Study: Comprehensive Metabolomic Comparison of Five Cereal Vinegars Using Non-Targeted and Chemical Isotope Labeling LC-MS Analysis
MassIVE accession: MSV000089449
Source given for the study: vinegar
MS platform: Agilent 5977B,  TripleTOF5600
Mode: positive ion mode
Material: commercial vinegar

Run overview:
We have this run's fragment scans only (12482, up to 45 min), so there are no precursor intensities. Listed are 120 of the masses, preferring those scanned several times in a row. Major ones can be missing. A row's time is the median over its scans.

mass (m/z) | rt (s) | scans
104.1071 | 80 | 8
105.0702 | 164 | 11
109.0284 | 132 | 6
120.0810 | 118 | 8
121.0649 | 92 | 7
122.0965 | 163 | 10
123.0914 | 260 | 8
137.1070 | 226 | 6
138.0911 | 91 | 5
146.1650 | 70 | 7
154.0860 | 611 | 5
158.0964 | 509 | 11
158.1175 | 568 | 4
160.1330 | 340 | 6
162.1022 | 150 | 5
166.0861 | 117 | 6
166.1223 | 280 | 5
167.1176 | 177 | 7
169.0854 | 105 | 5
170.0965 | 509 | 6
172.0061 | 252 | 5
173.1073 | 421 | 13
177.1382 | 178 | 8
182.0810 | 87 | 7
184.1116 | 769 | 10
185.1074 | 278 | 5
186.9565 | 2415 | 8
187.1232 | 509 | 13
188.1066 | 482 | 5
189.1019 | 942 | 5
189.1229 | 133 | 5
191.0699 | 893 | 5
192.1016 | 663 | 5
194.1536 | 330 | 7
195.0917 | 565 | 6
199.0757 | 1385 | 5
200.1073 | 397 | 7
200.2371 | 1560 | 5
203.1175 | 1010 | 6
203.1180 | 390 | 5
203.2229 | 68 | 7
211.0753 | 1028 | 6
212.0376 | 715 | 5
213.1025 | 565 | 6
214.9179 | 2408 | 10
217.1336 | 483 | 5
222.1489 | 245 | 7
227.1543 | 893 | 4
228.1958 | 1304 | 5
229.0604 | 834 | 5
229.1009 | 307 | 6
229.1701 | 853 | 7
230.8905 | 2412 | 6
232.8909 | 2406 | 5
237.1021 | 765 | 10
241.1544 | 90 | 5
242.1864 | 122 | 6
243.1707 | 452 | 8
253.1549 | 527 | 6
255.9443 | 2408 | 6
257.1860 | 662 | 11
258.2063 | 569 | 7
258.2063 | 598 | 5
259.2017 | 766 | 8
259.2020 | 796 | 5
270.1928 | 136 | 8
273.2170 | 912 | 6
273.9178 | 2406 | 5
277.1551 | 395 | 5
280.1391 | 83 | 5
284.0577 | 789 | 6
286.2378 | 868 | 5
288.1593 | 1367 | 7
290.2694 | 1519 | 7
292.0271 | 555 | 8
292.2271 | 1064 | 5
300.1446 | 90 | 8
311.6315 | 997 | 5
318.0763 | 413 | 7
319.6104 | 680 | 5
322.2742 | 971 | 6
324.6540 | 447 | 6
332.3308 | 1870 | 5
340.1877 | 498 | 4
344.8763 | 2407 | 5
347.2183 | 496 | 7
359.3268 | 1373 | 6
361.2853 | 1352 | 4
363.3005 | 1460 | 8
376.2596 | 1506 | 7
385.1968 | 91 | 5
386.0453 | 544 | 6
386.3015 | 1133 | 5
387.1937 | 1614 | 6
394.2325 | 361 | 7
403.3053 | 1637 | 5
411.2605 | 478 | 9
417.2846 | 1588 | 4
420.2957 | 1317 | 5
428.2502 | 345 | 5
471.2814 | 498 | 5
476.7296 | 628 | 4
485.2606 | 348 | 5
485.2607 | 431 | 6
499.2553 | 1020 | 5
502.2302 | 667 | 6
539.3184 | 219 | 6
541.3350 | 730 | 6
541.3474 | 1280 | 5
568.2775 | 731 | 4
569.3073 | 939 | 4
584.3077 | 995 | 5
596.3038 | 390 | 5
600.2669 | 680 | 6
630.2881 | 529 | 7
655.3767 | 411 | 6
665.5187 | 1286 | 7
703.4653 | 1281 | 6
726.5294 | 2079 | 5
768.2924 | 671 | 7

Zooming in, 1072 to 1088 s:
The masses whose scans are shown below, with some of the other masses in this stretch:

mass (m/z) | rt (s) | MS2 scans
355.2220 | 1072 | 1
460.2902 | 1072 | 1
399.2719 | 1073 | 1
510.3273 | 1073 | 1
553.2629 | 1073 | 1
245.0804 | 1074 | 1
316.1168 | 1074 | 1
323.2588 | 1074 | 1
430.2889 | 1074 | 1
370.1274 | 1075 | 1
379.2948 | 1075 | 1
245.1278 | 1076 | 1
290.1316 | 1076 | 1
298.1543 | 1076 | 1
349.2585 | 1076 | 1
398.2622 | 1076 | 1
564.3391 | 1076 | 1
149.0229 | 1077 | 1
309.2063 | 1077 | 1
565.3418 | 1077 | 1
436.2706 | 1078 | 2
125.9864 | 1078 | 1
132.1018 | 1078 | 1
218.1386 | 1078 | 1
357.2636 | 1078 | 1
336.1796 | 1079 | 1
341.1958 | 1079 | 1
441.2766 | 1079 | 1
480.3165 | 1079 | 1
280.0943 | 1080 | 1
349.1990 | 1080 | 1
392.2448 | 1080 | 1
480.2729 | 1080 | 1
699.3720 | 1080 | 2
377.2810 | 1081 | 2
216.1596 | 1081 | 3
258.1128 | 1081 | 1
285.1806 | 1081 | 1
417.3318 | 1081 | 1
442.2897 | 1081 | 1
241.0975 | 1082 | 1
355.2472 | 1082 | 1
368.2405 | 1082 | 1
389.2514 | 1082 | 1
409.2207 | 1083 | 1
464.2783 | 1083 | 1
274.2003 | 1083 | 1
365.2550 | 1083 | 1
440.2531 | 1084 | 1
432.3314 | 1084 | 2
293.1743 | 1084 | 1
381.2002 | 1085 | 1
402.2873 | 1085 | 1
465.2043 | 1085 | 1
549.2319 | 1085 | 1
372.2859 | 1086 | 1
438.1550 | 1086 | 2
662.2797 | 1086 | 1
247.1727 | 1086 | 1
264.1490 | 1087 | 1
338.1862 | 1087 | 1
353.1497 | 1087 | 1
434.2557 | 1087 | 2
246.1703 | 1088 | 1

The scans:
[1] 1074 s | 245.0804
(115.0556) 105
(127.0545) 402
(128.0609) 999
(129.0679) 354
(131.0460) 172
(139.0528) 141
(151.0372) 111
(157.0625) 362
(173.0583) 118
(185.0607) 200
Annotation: The ion is C14H13O4+. A better scan would help confirm this.

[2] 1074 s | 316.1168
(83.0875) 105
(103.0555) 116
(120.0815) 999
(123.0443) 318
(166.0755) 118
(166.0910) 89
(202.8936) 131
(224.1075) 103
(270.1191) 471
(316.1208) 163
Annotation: C17H18NO5+; most likely C17H17NO5 as [M+H]+. No structure assigned. Class: Carboxylic acids and derivatives.
Peak assignments: 316.1208 C17H18NO5+ (precursor) | 224.1075 C15H14NO+ loss of C2H4O4 | 123.0443 C7H7O2+ loss of C10H11NO3 | 120.0815 C8H10N+ loss of C9H8O5 | 103.0555 C8H7+
Possible structures for C17H17NO5 [M+H]+ (probability): O=C(Cc1ccc(O)c(O)c1)NC(Cc1ccccc1)C(=O)O (in silico), p=0.11 | O=C(O)C(Cc1ccccc1)NC(=O)C(O)c1ccc(O)cc1 (in silico), p=0.03 | other, p=0.86

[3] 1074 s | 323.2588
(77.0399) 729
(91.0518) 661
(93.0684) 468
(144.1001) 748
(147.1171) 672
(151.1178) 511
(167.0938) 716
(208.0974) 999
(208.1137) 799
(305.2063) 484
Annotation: Best ion formula, uncertain: C20H35O3+. This spectrum alone may not be enough to confirm it.

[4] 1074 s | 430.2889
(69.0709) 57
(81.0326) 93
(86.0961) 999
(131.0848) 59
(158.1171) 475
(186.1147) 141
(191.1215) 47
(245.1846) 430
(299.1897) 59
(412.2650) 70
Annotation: C21H40N3O6+; most likely C21H39N3O6 as [M+H]+. No structure assigned.
Peak assignments: 186.1147 C12H14N2+• | 158.1171 C8H16NO2+ | 131.0848 C10H11+ | 86.0961 C5H12N+ | 69.0709 C5H9+

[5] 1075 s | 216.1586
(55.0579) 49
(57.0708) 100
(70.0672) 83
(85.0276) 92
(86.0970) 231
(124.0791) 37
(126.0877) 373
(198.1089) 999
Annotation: Best ion formula, uncertain: C11H22NO3+. A better scan would help confirm this. Some main peaks are unassigned, so the spectrum may be mixed.

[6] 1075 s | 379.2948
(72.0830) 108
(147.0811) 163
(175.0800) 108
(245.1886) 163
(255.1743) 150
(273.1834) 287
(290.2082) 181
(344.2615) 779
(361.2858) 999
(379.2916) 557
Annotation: Precursor loses H2O to 361.2858. Candidate ion formulas, none certain: C22H39N2O3+, score 0.95. The first would be C22H38N2O3 as [M+H]+. Assuming C22H39N2O3+: assigned product ions: 361.2858 C22H37N2O2+, 344.2615 C22H34NO2+, 147.0811 C10H11O+. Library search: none.

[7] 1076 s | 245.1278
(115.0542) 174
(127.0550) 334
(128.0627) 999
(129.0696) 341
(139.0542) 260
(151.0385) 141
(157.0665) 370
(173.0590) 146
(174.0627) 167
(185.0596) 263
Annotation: C14H17N2O2+; most likely C14H16N2O2 as [M+H]+. No structure assigned.
Peak assignments: 185.0596 C12H9O2+ loss of C2H8N2 | 173.0590 C11H9O2+ loss of C3H8N2 | 139.0542 C11H7+ loss of C3H10N2O2 | 129.0696 C10H9+ loss of C4H8N2O2 | 128.0627 C10H8+• | 127.0550 C10H7+ loss of C4H10N2O2 | 115.0542 C9H7+ loss of C5H10N2O2

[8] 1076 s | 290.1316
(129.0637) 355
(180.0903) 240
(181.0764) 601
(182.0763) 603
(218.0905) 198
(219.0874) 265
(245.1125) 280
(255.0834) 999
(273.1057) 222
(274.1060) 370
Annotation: Precursor loses NH3 to 273.1057, CH3NO to 245.1125. Candidate ion formulas, none certain: C15H20N3OS+, score 0.70. The first would be C15H19N3OS as [M+H]+. Assuming C15H20N3OS+: assigned ions: 273.1057 C15H17N2OS+, 245.1125 C14H17N2S+, 181.0764 C12H9N2+. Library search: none.

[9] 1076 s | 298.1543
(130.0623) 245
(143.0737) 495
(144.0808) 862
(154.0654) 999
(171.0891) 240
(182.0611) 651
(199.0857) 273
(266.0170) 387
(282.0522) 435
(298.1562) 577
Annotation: C17H20N3O2+; most likely C17H19N3O2 as [M+H]+. No structure assigned. Class: Indoles and derivatives.
Peak assignments: 298.1562 C17H20N3O2+ (precursor) | 182.0611 C12H8NO+ loss of C5H12N2O | 154.0654 C11H8N+ loss of C6H12N2O2 | 144.0808 C10H10N+ loss of C7H10N2O2 | 143.0737 C10H9N+• | 130.0623 C4H8N3O2+ loss of C13H12
Possible structures for C17H19N3O2 [M+H]+ (probability): CCCN1CC(=O)N2Cc3[nH]c4ccccc4c3CC2C1=O, p=0.16 | CC(C)C1NC(=O)C2Cc3c([nH]c4ccccc34)CN2C1=O, p=0.07 | other, p=0.77

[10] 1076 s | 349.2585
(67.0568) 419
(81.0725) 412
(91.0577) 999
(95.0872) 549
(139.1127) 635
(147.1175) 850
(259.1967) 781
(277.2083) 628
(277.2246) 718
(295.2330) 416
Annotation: Low-mass fragments fit 147.1175 C11H15+, 139.1127 C9H15O+. No confident formula. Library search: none.

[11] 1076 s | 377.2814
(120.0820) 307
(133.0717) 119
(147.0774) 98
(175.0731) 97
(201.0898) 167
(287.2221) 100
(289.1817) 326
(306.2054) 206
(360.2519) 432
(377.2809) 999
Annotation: Candidate ion formulas, none certain: C22H37N2O3+, score 0.74. The first would be C22H36N2O3 as [M+H]+. Assuming C22H37N2O3+: assigned product ions: 360.2519 C22H34NO3+, 306.2054 C18H28NO3+, 289.1817 C18H25O3+, 147.0774 C5H11N2O3+, 120.0820 C8H10N+. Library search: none.

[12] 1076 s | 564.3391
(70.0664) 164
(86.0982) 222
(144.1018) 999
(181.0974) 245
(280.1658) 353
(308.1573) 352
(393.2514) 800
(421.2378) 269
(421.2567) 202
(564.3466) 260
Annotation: C28H46N5O7+; most likely C28H45N5O7 as [M+H]+. No structure assigned. Class: Polypeptides.
Peak assignments: 564.3466 C28H46N5O7+ (precursor) | 421.2567 C24H37O6+ loss of C4H9N5O | 393.2514 C20H33N4O4+ loss of C8H13NO3 | 308.1573 C10H22N5O6+ | 280.1658 C14H22N3O3+ | 181.0974 C9H13N2O2+ | 144.1018 C7H14NO2+ | 70.0664 C4H8N+

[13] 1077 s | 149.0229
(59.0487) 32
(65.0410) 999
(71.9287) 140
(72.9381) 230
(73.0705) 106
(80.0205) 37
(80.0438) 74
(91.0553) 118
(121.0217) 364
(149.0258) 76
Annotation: Best ion formula, uncertain: C8H5O3+. Some main peaks are unassigned, so the spectrum may be mixed.

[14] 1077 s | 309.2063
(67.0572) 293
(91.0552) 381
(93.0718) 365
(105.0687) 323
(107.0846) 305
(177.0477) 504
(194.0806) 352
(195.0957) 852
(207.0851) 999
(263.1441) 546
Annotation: Best ion formula, uncertain: C18H29O4+. Some main peaks are unassigned, so the spectrum may be mixed.

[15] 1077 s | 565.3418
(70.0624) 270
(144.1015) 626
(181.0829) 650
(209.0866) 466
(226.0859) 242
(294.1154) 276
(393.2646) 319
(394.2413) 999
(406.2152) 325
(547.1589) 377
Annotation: C28H46N5O7+; most likely C28H45N5O7 as [M+H]+. No structure assigned. Class: Polypeptides. What was isolated is the M+1 isotope of that ion.

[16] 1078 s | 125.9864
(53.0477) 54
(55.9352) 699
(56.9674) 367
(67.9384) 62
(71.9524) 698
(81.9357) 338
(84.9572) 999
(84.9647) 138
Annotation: Reads as inorganic or metal-containing ion.

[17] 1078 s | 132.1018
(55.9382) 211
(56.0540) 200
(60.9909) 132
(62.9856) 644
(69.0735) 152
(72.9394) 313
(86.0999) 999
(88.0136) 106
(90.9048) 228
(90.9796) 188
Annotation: Best ion formula, uncertain: C6H14NO2+. This spectrum alone may not be enough to confirm it. Some main peaks are unassigned, so the spectrum may be mixed.

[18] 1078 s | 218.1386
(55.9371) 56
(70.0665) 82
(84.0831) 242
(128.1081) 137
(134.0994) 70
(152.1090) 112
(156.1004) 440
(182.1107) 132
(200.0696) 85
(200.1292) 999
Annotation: Best ion formula, uncertain: C10H20NO4+. This spectrum alone may not be enough to confirm it.
Peak assignments: 200.1292 C10H18NO3+ loss of H2O | 128.1081 C7H14NO+ loss of C3H6O3 | 70.0665 C4H8N+ loss of C6H12O4

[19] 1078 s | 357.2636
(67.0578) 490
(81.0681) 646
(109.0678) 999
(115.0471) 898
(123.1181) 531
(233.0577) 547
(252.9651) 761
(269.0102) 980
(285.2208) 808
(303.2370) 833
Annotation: Best ion formula, uncertain: C20H37O5+.

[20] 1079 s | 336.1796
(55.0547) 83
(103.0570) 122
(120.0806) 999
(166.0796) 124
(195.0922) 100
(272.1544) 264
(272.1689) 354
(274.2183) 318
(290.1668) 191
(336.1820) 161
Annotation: The ion is C18H26NO5+. A better scan would help confirm this.

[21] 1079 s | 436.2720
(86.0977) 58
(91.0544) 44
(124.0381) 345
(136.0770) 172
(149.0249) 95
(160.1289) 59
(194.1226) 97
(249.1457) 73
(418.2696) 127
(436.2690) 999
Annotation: Low-mass fragments fit 136.0770 C8H10NO+, 91.0544 C7H7+, 86.0977 C5H12N+. No confident formula. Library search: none.

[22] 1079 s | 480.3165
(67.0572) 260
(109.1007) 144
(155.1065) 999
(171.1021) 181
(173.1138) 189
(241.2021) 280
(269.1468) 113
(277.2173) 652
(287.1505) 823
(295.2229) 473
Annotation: C23H46NO9+; most likely C23H42O9 as [M+NH4]+. No structure assigned.

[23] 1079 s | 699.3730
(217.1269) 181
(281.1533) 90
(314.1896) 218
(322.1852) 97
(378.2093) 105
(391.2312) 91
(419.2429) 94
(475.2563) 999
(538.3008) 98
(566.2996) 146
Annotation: Candidate ion formulas, none certain: C38H50F3N4O5+, score 0.37; C41H49F2N4O4+, score 0.34. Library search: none.

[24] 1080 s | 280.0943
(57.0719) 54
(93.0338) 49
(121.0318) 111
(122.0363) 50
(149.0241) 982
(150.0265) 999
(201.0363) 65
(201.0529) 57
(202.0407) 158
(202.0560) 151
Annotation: The ion is C15H15NNaO3+. Another ion of the same compound would help confirm this.

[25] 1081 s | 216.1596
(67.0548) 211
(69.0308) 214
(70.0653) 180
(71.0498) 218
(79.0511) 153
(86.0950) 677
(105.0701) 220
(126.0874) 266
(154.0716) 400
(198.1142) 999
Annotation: C11H22NO3+; most likely C11H21NO3 as [M+H]+. No structure assigned. Some main peaks are unassigned, so the spectrum may be mixed.

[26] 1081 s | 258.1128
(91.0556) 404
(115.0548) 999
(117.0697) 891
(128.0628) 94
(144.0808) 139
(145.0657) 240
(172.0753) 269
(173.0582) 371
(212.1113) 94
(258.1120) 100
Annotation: The ion is C15H16NO3+.
Peak assignments: 258.1120 C15H16NO3+ (precursor) | 172.0753 C11H10NO+ loss of C4H6O2 | 145.0657 C10H9O+ loss of C5H7NO2 | 144.0808 C10H10N+ loss of C5H6O3 | 117.0697 C9H9+ loss of C6H7NO3 | 115.0548 C9H7+ loss of C6H9NO3 | 91.0556 C7H7+ loss of C8H9NO3

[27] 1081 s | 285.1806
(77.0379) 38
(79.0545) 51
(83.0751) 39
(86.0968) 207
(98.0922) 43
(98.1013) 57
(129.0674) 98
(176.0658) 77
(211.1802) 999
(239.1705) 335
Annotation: C14H25N2O4+; most likely C14H24N2O4 as [M+H]+. No structure assigned.
Peak assignments: 211.1802 C12H23N2O+ loss of C2H2O3 | 129.0674 C5H9N2O2+ loss of C9H16O2 | 86.0968 C5H12N+ loss of C9H13NO4 | 79.0545 C6H7+

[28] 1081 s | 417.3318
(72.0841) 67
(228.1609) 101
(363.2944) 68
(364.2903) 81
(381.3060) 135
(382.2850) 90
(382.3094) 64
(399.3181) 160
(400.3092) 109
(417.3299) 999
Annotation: No confident formula. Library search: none.

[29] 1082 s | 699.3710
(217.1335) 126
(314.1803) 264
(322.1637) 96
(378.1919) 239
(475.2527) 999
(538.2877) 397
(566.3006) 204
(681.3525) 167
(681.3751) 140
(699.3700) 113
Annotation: Candidate ion formulas, none certain: C41H49F2N4O4+, score 0.48. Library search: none.

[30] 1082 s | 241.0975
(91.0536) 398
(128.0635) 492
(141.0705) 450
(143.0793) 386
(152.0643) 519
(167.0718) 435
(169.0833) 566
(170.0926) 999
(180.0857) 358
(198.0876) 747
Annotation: C14H13N2O2+; most likely C14H12N2O2 as [M+H]+. No structure assigned. Some main peaks are unassigned, so the spectrum may be mixed.

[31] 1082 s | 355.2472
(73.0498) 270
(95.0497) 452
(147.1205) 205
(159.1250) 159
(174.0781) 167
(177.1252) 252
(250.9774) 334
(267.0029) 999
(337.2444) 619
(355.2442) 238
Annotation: No confident formula. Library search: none.

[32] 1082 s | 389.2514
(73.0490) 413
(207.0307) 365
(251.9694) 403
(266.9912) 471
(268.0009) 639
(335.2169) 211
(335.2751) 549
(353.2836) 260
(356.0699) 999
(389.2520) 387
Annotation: No confident formula. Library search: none.

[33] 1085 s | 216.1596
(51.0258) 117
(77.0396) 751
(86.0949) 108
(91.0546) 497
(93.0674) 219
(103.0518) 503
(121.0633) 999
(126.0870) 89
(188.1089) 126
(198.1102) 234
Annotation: The ion is C11H22NO3+. A better scan would help confirm this.

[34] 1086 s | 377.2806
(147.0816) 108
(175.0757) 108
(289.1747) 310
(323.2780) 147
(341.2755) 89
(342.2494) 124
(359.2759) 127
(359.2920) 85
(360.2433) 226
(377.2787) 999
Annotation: Best ion formula, uncertain: C22H37N2O3+.

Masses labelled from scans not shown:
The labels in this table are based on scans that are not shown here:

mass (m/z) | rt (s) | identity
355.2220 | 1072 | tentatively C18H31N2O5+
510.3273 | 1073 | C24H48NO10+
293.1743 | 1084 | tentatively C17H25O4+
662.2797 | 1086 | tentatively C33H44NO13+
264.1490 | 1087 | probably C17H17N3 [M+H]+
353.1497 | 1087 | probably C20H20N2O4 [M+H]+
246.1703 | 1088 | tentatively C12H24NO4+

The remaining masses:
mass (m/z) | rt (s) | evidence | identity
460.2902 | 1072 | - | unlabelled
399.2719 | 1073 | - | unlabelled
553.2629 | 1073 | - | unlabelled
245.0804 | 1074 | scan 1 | probably C14H13O4+
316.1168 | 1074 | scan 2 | probably C17H17NO5 [M+H]+
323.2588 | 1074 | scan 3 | tentatively C20H35O3+
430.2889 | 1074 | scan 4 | probably C21H39N3O6 [M+H]+
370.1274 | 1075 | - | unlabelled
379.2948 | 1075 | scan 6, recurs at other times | unlabelled (perhaps background, or a peak's tail)
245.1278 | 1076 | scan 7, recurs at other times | probably C14H16N2O2 [M+H]+ (perhaps background, or a peak's tail)
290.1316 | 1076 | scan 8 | unlabelled
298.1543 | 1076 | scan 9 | probably C17H19N3O2 [M+H]+
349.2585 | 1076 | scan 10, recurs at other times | unlabelled (perhaps background, or a peak's tail)
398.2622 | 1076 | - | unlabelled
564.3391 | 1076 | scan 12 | probably C28H45N5O7 [M+H]+
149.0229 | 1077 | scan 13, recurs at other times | tentatively C8H5O3+ (the spectrum may be mixed) (perhaps background, or a peak's tail)
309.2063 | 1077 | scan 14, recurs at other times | tentatively C18H29O4+ (the spectrum may be mixed) (perhaps background, or a peak's tail)
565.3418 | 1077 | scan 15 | perhaps an isotope peak of C28H46N5O7+
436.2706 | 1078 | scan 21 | unlabelled
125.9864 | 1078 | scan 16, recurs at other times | probably an inorganic or metal-containing ion (perhaps background, or a peak's tail)
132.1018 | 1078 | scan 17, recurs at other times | tentatively C6H14NO2+ (the spectrum may be mixed) (perhaps background, or a peak's tail)
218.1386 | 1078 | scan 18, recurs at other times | tentatively C10H20NO4+ (perhaps background, or a peak's tail)
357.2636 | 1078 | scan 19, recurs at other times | tentatively C20H37O5+ (perhaps background, or a peak's tail)
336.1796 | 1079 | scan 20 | probably C18H26NO5+
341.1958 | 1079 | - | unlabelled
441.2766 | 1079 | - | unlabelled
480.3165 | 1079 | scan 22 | probably C23H42O9 [M+NH4]+
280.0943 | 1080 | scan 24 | probably C15H15NNaO3+
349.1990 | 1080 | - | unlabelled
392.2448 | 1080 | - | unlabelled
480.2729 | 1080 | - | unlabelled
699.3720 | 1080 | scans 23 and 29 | unlabelled
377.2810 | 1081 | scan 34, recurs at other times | tentatively C22H37N2O3+ (perhaps background, or a peak's tail)
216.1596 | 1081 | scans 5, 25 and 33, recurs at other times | probably C11H21NO3 [M+H]+ (the spectrum may be mixed) (perhaps background, or a peak's tail)
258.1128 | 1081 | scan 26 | C15H16NO3+
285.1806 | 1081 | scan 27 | probably C14H24N2O4 [M+H]+
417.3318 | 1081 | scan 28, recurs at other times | unlabelled (perhaps background, or a peak's tail)
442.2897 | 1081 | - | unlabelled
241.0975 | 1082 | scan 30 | probably C14H12N2O2 [M+H]+ (the spectrum may be mixed)
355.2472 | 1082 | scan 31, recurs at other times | unlabelled (perhaps background, or a peak's tail)
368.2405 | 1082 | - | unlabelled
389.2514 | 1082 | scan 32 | unlabelled
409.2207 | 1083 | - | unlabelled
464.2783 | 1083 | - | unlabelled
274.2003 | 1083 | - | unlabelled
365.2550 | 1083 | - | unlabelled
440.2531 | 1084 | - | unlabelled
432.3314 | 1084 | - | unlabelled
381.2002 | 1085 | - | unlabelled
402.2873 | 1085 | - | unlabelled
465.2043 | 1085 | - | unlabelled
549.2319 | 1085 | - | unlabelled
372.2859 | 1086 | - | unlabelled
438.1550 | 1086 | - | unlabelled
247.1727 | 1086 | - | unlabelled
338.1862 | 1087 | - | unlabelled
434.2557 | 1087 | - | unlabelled